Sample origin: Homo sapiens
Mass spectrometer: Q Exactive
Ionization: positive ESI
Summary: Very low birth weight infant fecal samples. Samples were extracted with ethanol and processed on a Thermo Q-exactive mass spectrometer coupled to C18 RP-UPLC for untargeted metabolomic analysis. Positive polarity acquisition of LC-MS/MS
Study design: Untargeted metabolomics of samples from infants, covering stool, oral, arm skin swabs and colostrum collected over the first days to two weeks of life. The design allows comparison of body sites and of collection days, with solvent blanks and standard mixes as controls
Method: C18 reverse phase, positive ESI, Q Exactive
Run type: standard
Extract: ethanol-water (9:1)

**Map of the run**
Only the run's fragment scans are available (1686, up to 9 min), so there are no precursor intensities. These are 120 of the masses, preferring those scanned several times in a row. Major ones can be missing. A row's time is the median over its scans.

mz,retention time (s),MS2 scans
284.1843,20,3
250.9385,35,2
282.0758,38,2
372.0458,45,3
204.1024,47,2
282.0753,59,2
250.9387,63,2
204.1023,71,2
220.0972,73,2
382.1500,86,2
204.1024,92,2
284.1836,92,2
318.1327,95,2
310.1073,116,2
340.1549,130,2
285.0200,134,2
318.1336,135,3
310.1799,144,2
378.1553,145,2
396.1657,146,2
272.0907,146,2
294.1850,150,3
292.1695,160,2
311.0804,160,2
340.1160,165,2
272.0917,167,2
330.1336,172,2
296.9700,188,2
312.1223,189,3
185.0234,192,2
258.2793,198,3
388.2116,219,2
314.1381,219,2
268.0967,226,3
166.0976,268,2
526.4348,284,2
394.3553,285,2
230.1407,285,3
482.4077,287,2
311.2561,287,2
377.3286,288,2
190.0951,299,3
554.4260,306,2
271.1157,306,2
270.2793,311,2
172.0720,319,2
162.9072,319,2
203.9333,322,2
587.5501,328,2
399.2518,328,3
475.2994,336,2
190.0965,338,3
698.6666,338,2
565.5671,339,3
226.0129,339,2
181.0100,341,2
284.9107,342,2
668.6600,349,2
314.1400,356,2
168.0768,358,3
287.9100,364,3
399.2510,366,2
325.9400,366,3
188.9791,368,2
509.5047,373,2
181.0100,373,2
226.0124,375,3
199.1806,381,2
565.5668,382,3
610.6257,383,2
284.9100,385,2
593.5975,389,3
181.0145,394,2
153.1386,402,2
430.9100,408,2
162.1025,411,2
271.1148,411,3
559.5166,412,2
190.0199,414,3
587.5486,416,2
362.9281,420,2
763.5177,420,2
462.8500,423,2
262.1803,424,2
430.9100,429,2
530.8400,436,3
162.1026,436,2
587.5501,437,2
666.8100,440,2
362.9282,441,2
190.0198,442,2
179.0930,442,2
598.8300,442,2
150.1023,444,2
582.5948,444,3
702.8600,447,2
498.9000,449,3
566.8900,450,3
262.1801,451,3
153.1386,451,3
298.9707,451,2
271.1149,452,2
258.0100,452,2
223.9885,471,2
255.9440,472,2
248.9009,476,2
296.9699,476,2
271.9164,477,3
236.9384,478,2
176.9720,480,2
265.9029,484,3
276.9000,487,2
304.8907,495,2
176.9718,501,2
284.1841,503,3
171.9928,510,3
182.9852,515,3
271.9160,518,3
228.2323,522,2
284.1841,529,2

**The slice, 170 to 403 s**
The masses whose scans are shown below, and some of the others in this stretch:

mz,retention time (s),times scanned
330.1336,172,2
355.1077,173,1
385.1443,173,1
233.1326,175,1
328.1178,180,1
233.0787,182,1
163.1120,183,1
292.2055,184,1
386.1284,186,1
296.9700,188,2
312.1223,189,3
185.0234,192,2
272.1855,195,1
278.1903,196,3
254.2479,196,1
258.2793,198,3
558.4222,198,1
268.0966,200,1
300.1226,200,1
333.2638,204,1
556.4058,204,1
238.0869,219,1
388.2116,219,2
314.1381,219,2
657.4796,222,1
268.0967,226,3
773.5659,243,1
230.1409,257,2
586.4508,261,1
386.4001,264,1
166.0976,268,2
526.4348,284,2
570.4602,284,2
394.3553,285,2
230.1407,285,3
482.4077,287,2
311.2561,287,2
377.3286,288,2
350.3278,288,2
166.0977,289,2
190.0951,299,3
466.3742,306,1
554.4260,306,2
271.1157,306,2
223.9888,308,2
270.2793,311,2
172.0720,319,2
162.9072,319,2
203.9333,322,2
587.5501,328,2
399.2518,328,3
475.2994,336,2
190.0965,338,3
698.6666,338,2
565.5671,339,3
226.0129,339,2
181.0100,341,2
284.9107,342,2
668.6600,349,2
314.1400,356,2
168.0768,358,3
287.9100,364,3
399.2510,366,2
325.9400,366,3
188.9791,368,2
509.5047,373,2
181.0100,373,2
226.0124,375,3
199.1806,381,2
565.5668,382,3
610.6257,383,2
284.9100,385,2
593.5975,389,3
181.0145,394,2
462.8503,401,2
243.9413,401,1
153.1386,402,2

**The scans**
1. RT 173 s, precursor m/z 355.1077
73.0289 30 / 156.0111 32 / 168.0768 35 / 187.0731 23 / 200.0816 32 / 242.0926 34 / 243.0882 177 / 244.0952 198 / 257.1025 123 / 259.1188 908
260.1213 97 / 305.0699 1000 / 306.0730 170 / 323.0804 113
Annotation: Likely formula C14H18N4O5S ([M+H]+, ion C14H19N4O5S+). (p = 0.97).
Peak formulas, by exact mass: 323.0804 = C13H15N4O4S+ (loss of CH4O) | 305.0699 = C13H13N4O3S+ | 259.1188 = C13H15N4O2+ (loss of CH4O3S) | 257.1025 = C13H13N4O2+ | 244.0952 = C12H12N4O2+• | 243.0882 = C12H11N4O2+

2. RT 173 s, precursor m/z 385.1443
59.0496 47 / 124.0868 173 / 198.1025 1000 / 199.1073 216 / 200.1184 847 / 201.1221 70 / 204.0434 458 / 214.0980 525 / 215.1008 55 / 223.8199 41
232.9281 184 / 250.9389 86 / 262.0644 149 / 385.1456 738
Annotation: Likely formula C18H20N6O2S ([M+H]+, ion C18H21N6O2S+). (p = 0.99).
Peak formulas, by exact mass: 385.1456 = precursor | 262.0644 = C12H12N3O2S+ | 214.0980 = C12H12N3O+ | 200.1184 = C12H14N3+ | 124.0868 = C6H10N3+ | 59.0496 = C3H7O+
Ranked candidates for C18H20N6O2S [M+H]+: Cc1cc(C)nc(Nc2ccc(S(=O)(=O)Nc3nc(C)cc(C)n3)cc2)n1 (in silico) 0.23 | other 0.77

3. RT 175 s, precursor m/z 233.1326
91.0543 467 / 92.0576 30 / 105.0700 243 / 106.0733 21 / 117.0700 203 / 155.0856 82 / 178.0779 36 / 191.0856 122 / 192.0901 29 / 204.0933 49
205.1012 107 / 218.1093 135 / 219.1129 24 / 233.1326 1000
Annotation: Ion formula C18H17+; adduct and structure open. (p = 1.00).
Peak formulas, by exact mass: 233.1326 = precursor | 218.1093 = C17H14+• | 205.1012 = C16H13+ (loss of C2H4) | 204.0933 = C16H12+• | 191.0856 = C15H11+ (loss of C3H6) | 155.0856 = C12H11+ (loss of C6H6) | 117.0700 = C9H9+ | 105.0700 = C8H9+ | 91.0543 = C7H7+

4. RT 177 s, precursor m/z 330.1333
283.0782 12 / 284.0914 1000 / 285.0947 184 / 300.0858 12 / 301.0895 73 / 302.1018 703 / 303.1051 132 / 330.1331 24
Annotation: Likely formula C18H19NO5 ([M+H]+, ion C18H20NO5+). (p = 0.98).
Peak formulas, by exact mass: 330.1331 = precursor | 302.1018 = C16H16NO5+ (loss of C2H4) | 284.0914 = C16H14NO4+ (loss of C2H6O)

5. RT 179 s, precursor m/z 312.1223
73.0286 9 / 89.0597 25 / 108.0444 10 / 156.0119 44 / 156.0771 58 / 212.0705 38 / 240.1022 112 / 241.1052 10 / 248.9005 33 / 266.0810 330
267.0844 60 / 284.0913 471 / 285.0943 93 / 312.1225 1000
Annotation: Likely formula C18H17NO4 ([M+H]+, ion C18H18NO4+). (p = 0.91).
Peak formulas, by exact mass: 312.1225 = precursor | 284.0913 = C16H14NO4+ (loss of C2H4) | 266.0810 = C16H12NO3+ (loss of C2H6O) | 240.1022 = C15H14NO2+ (loss of C3H4O2) | 212.0705 = C13H10NO2+

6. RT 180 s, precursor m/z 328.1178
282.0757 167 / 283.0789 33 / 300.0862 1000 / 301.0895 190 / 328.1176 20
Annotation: Likely formula C18H17NO5 ([M+H]+, ion C18H18NO5+). (p = 0.94).
Peak formulas, by exact mass: 328.1176 = precursor | 300.0862 = C16H14NO5+ (loss of C2H4) | 282.0757 = C16H12NO4+ (loss of C2H6O)

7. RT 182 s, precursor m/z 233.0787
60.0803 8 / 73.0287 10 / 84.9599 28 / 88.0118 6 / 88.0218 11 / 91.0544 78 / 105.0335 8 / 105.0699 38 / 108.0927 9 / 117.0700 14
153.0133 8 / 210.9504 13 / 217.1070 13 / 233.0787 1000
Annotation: Likely formula C11H14O4 ([M+Na]+, ion C11H14NaO4+). (p = 0.93).
Peak formulas, by exact mass: 233.0787 = precursor | 117.0700 = C9H9+ | 105.0699 = C8H9+ | 105.0335 = C7H5O+ | 91.0544 = C7H7+ | 73.0287 = C3H5O2+

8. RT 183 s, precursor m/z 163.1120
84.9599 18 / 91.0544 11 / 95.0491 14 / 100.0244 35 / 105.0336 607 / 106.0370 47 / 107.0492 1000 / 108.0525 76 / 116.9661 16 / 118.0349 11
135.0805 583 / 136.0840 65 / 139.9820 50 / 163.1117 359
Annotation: Ion formula C11H15O+; adduct and structure open. (p = 1.00).
Peak formulas, by exact mass: 163.1117 = precursor | 135.0805 = C9H11O+ (loss of C2H4) | 107.0492 = C7H7O+ (loss of C4H8) | 105.0336 = C7H5O+ (loss of C4H10)
Ranked candidates for C11H16O2 [M+H-H2O]+: 1-(4-ethoxyphenyl)propan-1-ol, CCOc1ccc(C(O)CC)cc1 0.18 | other 0.82

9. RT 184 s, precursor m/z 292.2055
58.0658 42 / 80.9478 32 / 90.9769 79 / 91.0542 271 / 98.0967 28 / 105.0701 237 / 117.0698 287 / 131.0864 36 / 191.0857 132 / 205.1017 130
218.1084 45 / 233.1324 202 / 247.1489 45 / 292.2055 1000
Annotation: Likely formula C21H25N ([M+H]+, ion C21H26N+). (p = 0.95). Class: Dibenzocycloheptenes.
Peak formulas, by exact mass: 292.2055 = precursor | 247.1489 = C19H19+ (loss of C2H7N) | 233.1324 = C18H17+ (loss of C3H9N) | 218.1084 = C17H14+• | 205.1017 = C16H13+ (loss of C5H13N) | 191.0857 = C15H11+ | 131.0864 = C10H11+ | 117.0698 = C9H9+ | 105.0701 = C8H9+ | 98.0967 = C6H12N+ | 91.0542 = C7H7+ | 58.0658 = C3H8N+
Ranked candidates: CCN(C)CCC=C1c2ccccc2CCc2ccccc21 as [M+H]+ 0.44 | CC(C)NCCC=C1c2ccccc2CCc2ccccc21 as [M+H]+ 0.17 | C[N+](C)(C)CCC=C1c2ccccc2CCc2ccccc21 as [M]+ 0.06 | other 0.33

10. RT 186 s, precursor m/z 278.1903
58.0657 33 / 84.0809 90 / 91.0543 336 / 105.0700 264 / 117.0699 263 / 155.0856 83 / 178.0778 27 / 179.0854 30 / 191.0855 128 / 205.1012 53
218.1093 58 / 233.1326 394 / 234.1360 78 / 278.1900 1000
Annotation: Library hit: Amitriptyline; C20H23N; [M+H]+; CN(C)CCC=C1c2ccccc2CCc2ccccc21.
Peak formulas, by exact mass: 278.1900 = precursor | 233.1326 = C18H17+ (loss of C2H7N) | 218.1093 = C17H14+• | 205.1012 = C16H13+ from *C=C1c2ccccc2CCc2ccccc21 | 191.0855 = C15H11+ (loss of C5H13N) | 179.0854 = C14H11+ (loss of C6H13N) | 155.0856 = C12H11+ | 117.0699 = C9H9+ | 105.0700 = C8H9+ | 91.0543 = C7H7+ benzyl/tropylium | 84.0809 = C5H10N+ | 58.0657 = C3H8N+ dimethyliminium

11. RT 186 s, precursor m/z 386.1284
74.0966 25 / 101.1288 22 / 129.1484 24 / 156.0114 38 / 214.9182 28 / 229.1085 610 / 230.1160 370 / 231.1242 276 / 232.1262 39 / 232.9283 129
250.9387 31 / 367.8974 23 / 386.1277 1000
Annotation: Likely formula C18H19N5O3S ([M+H]+, ion C18H20N5O3S+). (p = 0.98).
Peak formulas, by exact mass: 386.1277 = precursor | 231.1242 = C12H15N4O+ | 230.1160 = C12H14N4O+• | 229.1085 = C12H13N4O+ | 156.0114 = C6H6NO2S+ | 74.0966 = C4H12N+
Ranked candidates for C18H19N5O3S [M+H]+: Nc1ccc(S(=O)(=O)Nc2nc3ccccc3nc2N2CCOCC2)cc1 0.11 | other 0.89

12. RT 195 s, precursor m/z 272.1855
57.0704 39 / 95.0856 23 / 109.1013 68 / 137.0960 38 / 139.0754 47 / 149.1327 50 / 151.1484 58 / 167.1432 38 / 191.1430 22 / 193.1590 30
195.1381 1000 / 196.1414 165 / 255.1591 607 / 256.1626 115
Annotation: Ion formula C14H26NO4+; adduct and structure open. (p = 1.00).
Peak formulas, by exact mass: 255.1591 = C14H23O4+ (loss of NH3) | 195.1381 = C12H19O2+ (loss of C2H7NO2) | 151.1484 = C11H19+ | 149.1327 = C11H17+ | 139.0754 = C8H11O2+ | 109.1013 = C8H13+

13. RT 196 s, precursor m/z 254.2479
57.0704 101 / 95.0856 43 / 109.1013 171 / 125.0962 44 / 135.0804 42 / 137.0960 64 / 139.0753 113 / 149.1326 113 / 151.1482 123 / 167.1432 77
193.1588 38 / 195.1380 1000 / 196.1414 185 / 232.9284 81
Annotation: Ion formula C16H32NO+; adduct and structure open. Another ion of the same compound would help confirm this. Much of the strong signal is not assigned to this ion.

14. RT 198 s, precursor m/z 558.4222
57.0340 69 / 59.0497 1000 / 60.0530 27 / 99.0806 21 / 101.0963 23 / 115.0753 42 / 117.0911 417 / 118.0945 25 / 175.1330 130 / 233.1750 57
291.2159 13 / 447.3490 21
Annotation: [M+NH4]+ of C27H56O10: PPG (9), CC(O)COC(C)COC(C)COC(C)COC(C)COC(C)COC(C)COC(C)COC(C)CO. (p = 0.97).
Peak formulas, by exact mass: 233.1750 = C12H25O4+ | 175.1330 = C9H19O3+ | 117.0911 = C6H13O2+ | 115.0753 = C6H11O2+ | 59.0497 = C3H7O+ | 57.0340 = C3H5O+
Ranked candidates for C27H56O10 [M+NH4]+: PPG (9), CC(O)COC(C)COC(C)COC(C)COC(C)COC(C)COC(C)COC(C)COC(C)CO 0.97 | other 0.03

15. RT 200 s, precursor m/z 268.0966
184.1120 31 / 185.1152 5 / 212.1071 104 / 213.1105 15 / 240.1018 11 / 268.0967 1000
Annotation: Ion formula C16H14NO3+; adduct and structure open. (p = 0.99). Class: Coumarins and derivatives.
Peak formulas, by exact mass: 268.0967 = precursor | 240.1018 = C15H14NO2+ (loss of CO) | 212.1071 = C14H14NO+ (loss of C2O2) | 184.1120 = C13H14N+ (loss of C3O3)

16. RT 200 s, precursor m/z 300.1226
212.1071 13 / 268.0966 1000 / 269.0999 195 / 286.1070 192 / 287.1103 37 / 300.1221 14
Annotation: Likely formula C17H17NO4 ([M+H]+, ion C17H18NO4+). (p = 0.99).
Peak formulas, by exact mass: 300.1221 = precursor | 286.1070 = C16H16NO4+ (loss of CH2) | 268.0966 = C16H14NO3+ (loss of CH4O)
Ranked candidates for C17H17NO4 [M+H]+: COC(=O)c1cc2cc3c4c(c2oc1=O)CCCN4CCC3 (in silico) 0.20 | other 0.80

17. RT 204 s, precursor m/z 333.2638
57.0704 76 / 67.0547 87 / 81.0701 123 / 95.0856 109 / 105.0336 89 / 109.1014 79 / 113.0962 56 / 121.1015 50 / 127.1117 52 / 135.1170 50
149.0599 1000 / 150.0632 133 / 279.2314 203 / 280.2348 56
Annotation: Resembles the [M+H]+ spectrum of FA 18:1;O2 (m/z 315.2530); the precursor differs by +H2O. That gives C18H37O5+. The link is tentative.
Peak formulas, by exact mass: 279.2314 = C18H31O2+ (loss of 3 H2O) | 135.1170 = C10H15+ | 127.1117 = C8H15O+ | 121.1015 = C9H13+ | 113.0962 = C7H13O+ | 109.1014 = C8H13+ | 105.0336 = C7H5O+ | 95.0856 = C7H11+ | 81.0701 = C6H9+ | 67.0547 = C5H7+ | 57.0704 = C4H9+

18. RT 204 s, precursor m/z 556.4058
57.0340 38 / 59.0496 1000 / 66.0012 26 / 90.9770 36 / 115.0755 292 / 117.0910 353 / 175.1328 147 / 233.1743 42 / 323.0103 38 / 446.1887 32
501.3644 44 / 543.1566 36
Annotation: Likely formula C27H54O10 ([M+NH4]+, ion C27H58NO10+). (p = 0.94). Class: Organooxygen compounds.
Peak formulas, by exact mass: 233.1743 = C12H25O4+ | 175.1328 = C9H19O3+ | 117.0910 = C6H13O2+ | 115.0755 = C6H11O2+ | 59.0496 = C3H7O+
Ranked candidates for C27H54O10 [M+NH4]+: CC(O)COC(C)COC(C)COC(C)COC(C)COC(C)COC(C)COC(C)COCC1CO1 (in silico) 0.11 | CC(CO)OCC(C)OCC(C)OCC(C)OCC(C)OCC(C)OCC(C)OCC(C)OCC1CO1 (in silico) 0.03 | other 0.86

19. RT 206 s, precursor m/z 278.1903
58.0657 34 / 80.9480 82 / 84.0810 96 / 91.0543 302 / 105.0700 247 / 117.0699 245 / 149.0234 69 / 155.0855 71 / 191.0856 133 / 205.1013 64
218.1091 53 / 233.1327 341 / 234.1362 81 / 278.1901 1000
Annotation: Ion formula C20H24N+; adduct and structure open. (p = 1.00). Class: Dibenzocycloheptenes.
Peak formulas, by exact mass: 278.1901 = precursor | 233.1327 = C18H17+ (loss of C2H7N) | 218.1091 = C17H14+• | 205.1013 = C16H13+ (loss of C4H11N) | 191.0856 = C15H11+ (loss of C5H13N) | 155.0855 = C12H11+ | 117.0699 = C9H9+ | 105.0700 = C8H9+ | 91.0543 = C7H7+ | 84.0810 = C5H10N+ | 58.0657 = C3H8N+

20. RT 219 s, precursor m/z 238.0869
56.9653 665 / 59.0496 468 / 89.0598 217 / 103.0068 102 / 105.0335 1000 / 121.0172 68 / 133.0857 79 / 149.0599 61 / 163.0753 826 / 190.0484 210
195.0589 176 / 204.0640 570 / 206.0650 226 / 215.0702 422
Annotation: Tentative composition C15H12NO2+. This spectrum alone may not be enough to confirm it.

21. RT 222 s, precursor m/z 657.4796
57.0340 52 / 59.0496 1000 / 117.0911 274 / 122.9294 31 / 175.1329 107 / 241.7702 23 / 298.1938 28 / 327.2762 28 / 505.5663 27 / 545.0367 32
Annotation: [M+H]+ of C33H68O12: PPG (11), CC(O)COC(C)COC(C)COC(C)COC(C)COC(C)COC(C)COC(C)COC(C)COC(C)COC(C)CO. (p = 0.92). Class: Organooxygen compounds.
Peak formulas, by exact mass: 175.1329 = C9H19O3+ | 117.0911 = C6H13O2+ | 59.0496 = C3H7O+ | 57.0340 = C3H5O+
Ranked candidates for C33H68O12 [M+H]+: PPG (11), CC(O)COC(C)COC(C)COC(C)COC(C)COC(C)COC(C)COC(C)COC(C)COC(C)COC(C)CO 0.92 | other 0.08

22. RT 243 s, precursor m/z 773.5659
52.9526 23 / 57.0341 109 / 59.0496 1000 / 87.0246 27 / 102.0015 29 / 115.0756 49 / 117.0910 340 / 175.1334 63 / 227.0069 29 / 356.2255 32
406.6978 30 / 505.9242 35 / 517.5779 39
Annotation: [M+H]+ of C39H80O14, probably CC(O)COC(C)COC(C)COC(C)COC(C)COC(C)COC(C)COC(C)COC(C)COC(C)COC(C)COC(C)COC(C)CO. (p = 0.76).
Peak formulas, by exact mass: 175.1334 = C9H19O3+ | 117.0910 = C6H13O2+ | 115.0756 = C6H11O2+ | 59.0496 = C3H7O+ | 57.0341 = C3H5O+
Ranked candidates for C39H80O14 [M+H]+: CC(O)COC(C)COC(C)COC(C)COC(C)COC(C)COC(C)COC(C)COC(C)COC(C)COC(C)COC(C)COC(C)CO 0.76 | other 0.24

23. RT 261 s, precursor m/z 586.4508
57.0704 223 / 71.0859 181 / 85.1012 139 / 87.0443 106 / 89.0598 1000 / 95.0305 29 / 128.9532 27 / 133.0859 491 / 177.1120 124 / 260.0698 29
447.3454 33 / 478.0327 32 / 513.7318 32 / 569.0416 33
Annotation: [M+NH4]+ of C29H60O10; a weak lead is CCCCCCCCCCCOCCOCCOCCOCCOCCOCCOCCOCCOCCO or something close to it. (p = 0.53).
Peak formulas, by exact mass: 177.1120 = C8H17O4+ | 133.0859 = C6H13O3+ | 89.0598 = C4H9O2+ | 87.0443 = C4H7O2+ | 85.1012 = C6H13+ | 71.0859 = C5H11+ | 57.0704 = C4H9+

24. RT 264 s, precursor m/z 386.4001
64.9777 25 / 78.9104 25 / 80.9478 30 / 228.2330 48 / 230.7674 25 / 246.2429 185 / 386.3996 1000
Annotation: Ion formula C24H52NO2+; adduct and structure open. (p = 0.99). Class: Organonitrogen compounds.
Peak formulas, by exact mass: 386.3996 = precursor | 246.2429 = C14H32NO2+ | 228.2330 = C14H30NO+
Ranked candidates for C24H52NO2 [M]+: didecyl-bis(2-hydroxyethyl)azanium, CCCCCCCCCC[N+](CCO)(CCO)CCCCCCCCCC 0.35 | didecyl-(2,3-dihydroxypropyl)-methylazanium, CCCCCCCCCC[N+](C)(CCCCCCCCCC)CC(O)CO 0.11 | other 0.54

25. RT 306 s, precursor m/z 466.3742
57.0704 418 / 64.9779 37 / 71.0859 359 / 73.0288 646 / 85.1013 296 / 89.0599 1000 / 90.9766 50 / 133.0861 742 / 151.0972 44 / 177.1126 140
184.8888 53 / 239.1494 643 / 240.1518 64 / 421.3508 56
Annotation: Likely formula C24H48O7 ([M+NH4]+, ion C24H52NO7+). (p = 0.90). Class: Carboxylic acids and derivatives.
Peak formulas, by exact mass: 421.3508 = C23H49O6+ (loss of CH3NO) | 239.1494 = C10H23O6+ | 151.0972 = C6H15O4+ | 85.1013 = C6H13+ | 73.0288 = C3H5O2+ | 71.0859 = C5H11+ | 57.0704 = C4H9+
Ranked candidates for C24H48O7 [M+NH4]+: CCCCCCCCCCCCCC(=O)OCCOCCOCCOCCOCCO 0.07 | CCCCCCCCCCCCCOCCOCCOCCOCCOCCOC=O (in silico) 0.07 | CCCCCCCCCCCCOCCOCCOCCOCCOCCOC(C)=O 0.04 | other 0.82

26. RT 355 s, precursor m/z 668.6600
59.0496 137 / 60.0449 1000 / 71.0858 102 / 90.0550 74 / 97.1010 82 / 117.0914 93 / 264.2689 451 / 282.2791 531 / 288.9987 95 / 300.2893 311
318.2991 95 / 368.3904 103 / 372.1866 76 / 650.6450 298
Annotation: Tentative composition C42H86NO4+. A better scan would help confirm this. (p = 0.62).
Peak formulas, by exact mass: 650.6450 = C42H84NO3+ (loss of H2O) | 368.3904 = C24H50NO+ | 318.2991 = C18H40NO3+ | 300.2893 = C18H38NO2+ | 282.2791 = C18H36NO+ | 264.2689 = C18H34N+ | 117.0914 = C6H13O2+ | 97.1010 = C7H13+ | 90.0550 = C3H8NO2+ | 71.0858 = C5H11+ | 60.0449 = C2H6NO+ | 59.0496 = C3H7O+

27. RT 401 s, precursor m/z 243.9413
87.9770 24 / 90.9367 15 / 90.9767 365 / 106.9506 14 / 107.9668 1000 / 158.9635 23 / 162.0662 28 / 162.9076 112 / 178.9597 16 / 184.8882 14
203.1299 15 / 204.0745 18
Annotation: Reads as inorganic or metal-containing ion. (p = 0.80)

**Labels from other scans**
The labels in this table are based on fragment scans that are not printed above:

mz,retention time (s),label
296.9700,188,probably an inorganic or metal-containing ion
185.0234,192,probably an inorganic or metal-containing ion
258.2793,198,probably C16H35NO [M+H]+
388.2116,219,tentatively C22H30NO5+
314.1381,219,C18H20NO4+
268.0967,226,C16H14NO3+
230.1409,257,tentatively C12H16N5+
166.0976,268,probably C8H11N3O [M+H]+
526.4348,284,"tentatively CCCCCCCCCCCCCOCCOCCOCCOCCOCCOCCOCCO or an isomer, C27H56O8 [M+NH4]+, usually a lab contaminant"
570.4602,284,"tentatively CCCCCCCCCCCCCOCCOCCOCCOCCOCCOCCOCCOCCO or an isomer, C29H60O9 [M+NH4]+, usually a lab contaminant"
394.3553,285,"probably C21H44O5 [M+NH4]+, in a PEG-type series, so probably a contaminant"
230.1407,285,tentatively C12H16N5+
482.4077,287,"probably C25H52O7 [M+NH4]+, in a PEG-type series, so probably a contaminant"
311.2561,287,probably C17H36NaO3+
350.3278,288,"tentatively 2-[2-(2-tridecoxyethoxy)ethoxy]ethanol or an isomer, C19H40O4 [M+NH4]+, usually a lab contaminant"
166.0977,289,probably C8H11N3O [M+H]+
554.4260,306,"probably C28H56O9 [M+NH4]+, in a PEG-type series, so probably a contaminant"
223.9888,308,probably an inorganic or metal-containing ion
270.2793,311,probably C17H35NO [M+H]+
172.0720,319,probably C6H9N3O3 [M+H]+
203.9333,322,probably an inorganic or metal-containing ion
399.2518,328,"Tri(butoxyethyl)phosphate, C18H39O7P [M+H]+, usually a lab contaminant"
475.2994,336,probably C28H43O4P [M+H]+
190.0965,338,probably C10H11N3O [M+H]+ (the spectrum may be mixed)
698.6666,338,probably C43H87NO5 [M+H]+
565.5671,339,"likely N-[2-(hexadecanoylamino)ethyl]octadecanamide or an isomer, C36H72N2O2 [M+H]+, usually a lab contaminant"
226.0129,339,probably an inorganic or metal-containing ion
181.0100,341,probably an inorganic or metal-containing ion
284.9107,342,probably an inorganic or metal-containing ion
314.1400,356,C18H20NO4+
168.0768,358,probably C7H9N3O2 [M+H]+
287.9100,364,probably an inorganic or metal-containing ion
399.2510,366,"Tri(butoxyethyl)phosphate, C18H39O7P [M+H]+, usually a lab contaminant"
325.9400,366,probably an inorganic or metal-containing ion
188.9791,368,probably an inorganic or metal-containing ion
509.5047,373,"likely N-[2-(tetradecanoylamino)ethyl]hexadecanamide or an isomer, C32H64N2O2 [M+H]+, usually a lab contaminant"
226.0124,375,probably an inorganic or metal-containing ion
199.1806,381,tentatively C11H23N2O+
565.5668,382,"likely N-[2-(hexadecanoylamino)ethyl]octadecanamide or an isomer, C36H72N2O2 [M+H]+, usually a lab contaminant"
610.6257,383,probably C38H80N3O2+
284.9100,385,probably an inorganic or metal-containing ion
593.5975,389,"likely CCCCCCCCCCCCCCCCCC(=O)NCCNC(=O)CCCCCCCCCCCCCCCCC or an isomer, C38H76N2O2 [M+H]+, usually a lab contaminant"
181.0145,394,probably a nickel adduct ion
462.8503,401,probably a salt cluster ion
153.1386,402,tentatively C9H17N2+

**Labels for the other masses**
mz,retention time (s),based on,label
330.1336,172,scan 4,probably C18H19NO5 [M+H]+
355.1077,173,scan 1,probably C14H18N4O5S [M+H]+
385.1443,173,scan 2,probably C18H20N6O2S [M+H]+
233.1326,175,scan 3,C18H17+
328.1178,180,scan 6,probably C18H17NO5 [M+H]+
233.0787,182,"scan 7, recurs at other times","probably C11H14O4 [M+Na]+ (perhaps background, or a peak's tail)"
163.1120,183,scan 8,C11H15O+
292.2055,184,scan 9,probably C21H25N [M+H]+
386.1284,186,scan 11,probably C18H19N5O3S [M+H]+
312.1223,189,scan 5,probably C18H17NO4 [M+H]+
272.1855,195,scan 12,C14H26NO4+
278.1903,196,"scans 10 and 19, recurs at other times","putatively Amitriptyline, C20H23N [M+H]+ (perhaps background, or a peak's tail)"
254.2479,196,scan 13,probably C16H32NO+ (the spectrum may be mixed)
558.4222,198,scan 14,"PPG (9), C27H56O10 [M+NH4]+, usually a lab contaminant"
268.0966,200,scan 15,C16H14NO3+
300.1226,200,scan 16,probably C17H17NO4 [M+H]+
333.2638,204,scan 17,C18H37O5+
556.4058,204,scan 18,probably C27H54O10 [M+NH4]+
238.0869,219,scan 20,tentatively C15H12NO2+
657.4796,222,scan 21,"PPG (11), C33H68O12 [M+H]+, usually a lab contaminant"
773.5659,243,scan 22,"likely CC(O)COC(C)COC(C)COC(C)COC(C)COC(C)COC(C)COC(C)COC(C)COC(C)COC(C)COC(C)COC(C)CO, C39H80O14 [M+H]+, usually a lab contaminant"
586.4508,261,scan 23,"tentatively CCCCCCCCCCCOCCOCCOCCOCCOCCOCCOCCOCCOCCO or an isomer, C29H60O10 [M+NH4]+, usually a lab contaminant"
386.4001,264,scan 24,C24H52NO2+
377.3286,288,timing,"probably [M+H]+ of the molecule that gives 394.3553 (C21H44O5), in a PEG-type series, so probably a contaminant"
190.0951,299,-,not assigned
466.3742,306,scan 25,"probably C24H48O7 [M+NH4]+, in a PEG-type series, so probably a contaminant"
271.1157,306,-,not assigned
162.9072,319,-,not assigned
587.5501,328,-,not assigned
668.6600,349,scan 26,tentatively C42H86NO4+
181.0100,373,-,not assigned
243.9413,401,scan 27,probably an inorganic or metal-containing ion

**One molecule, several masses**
- At 285 s, 2 masses probably come from one molecule, C21H44O5, in a PEG-type series, so probably a contaminant: 394.3553 [M+NH4]+ and 377.3286 [M+H]+.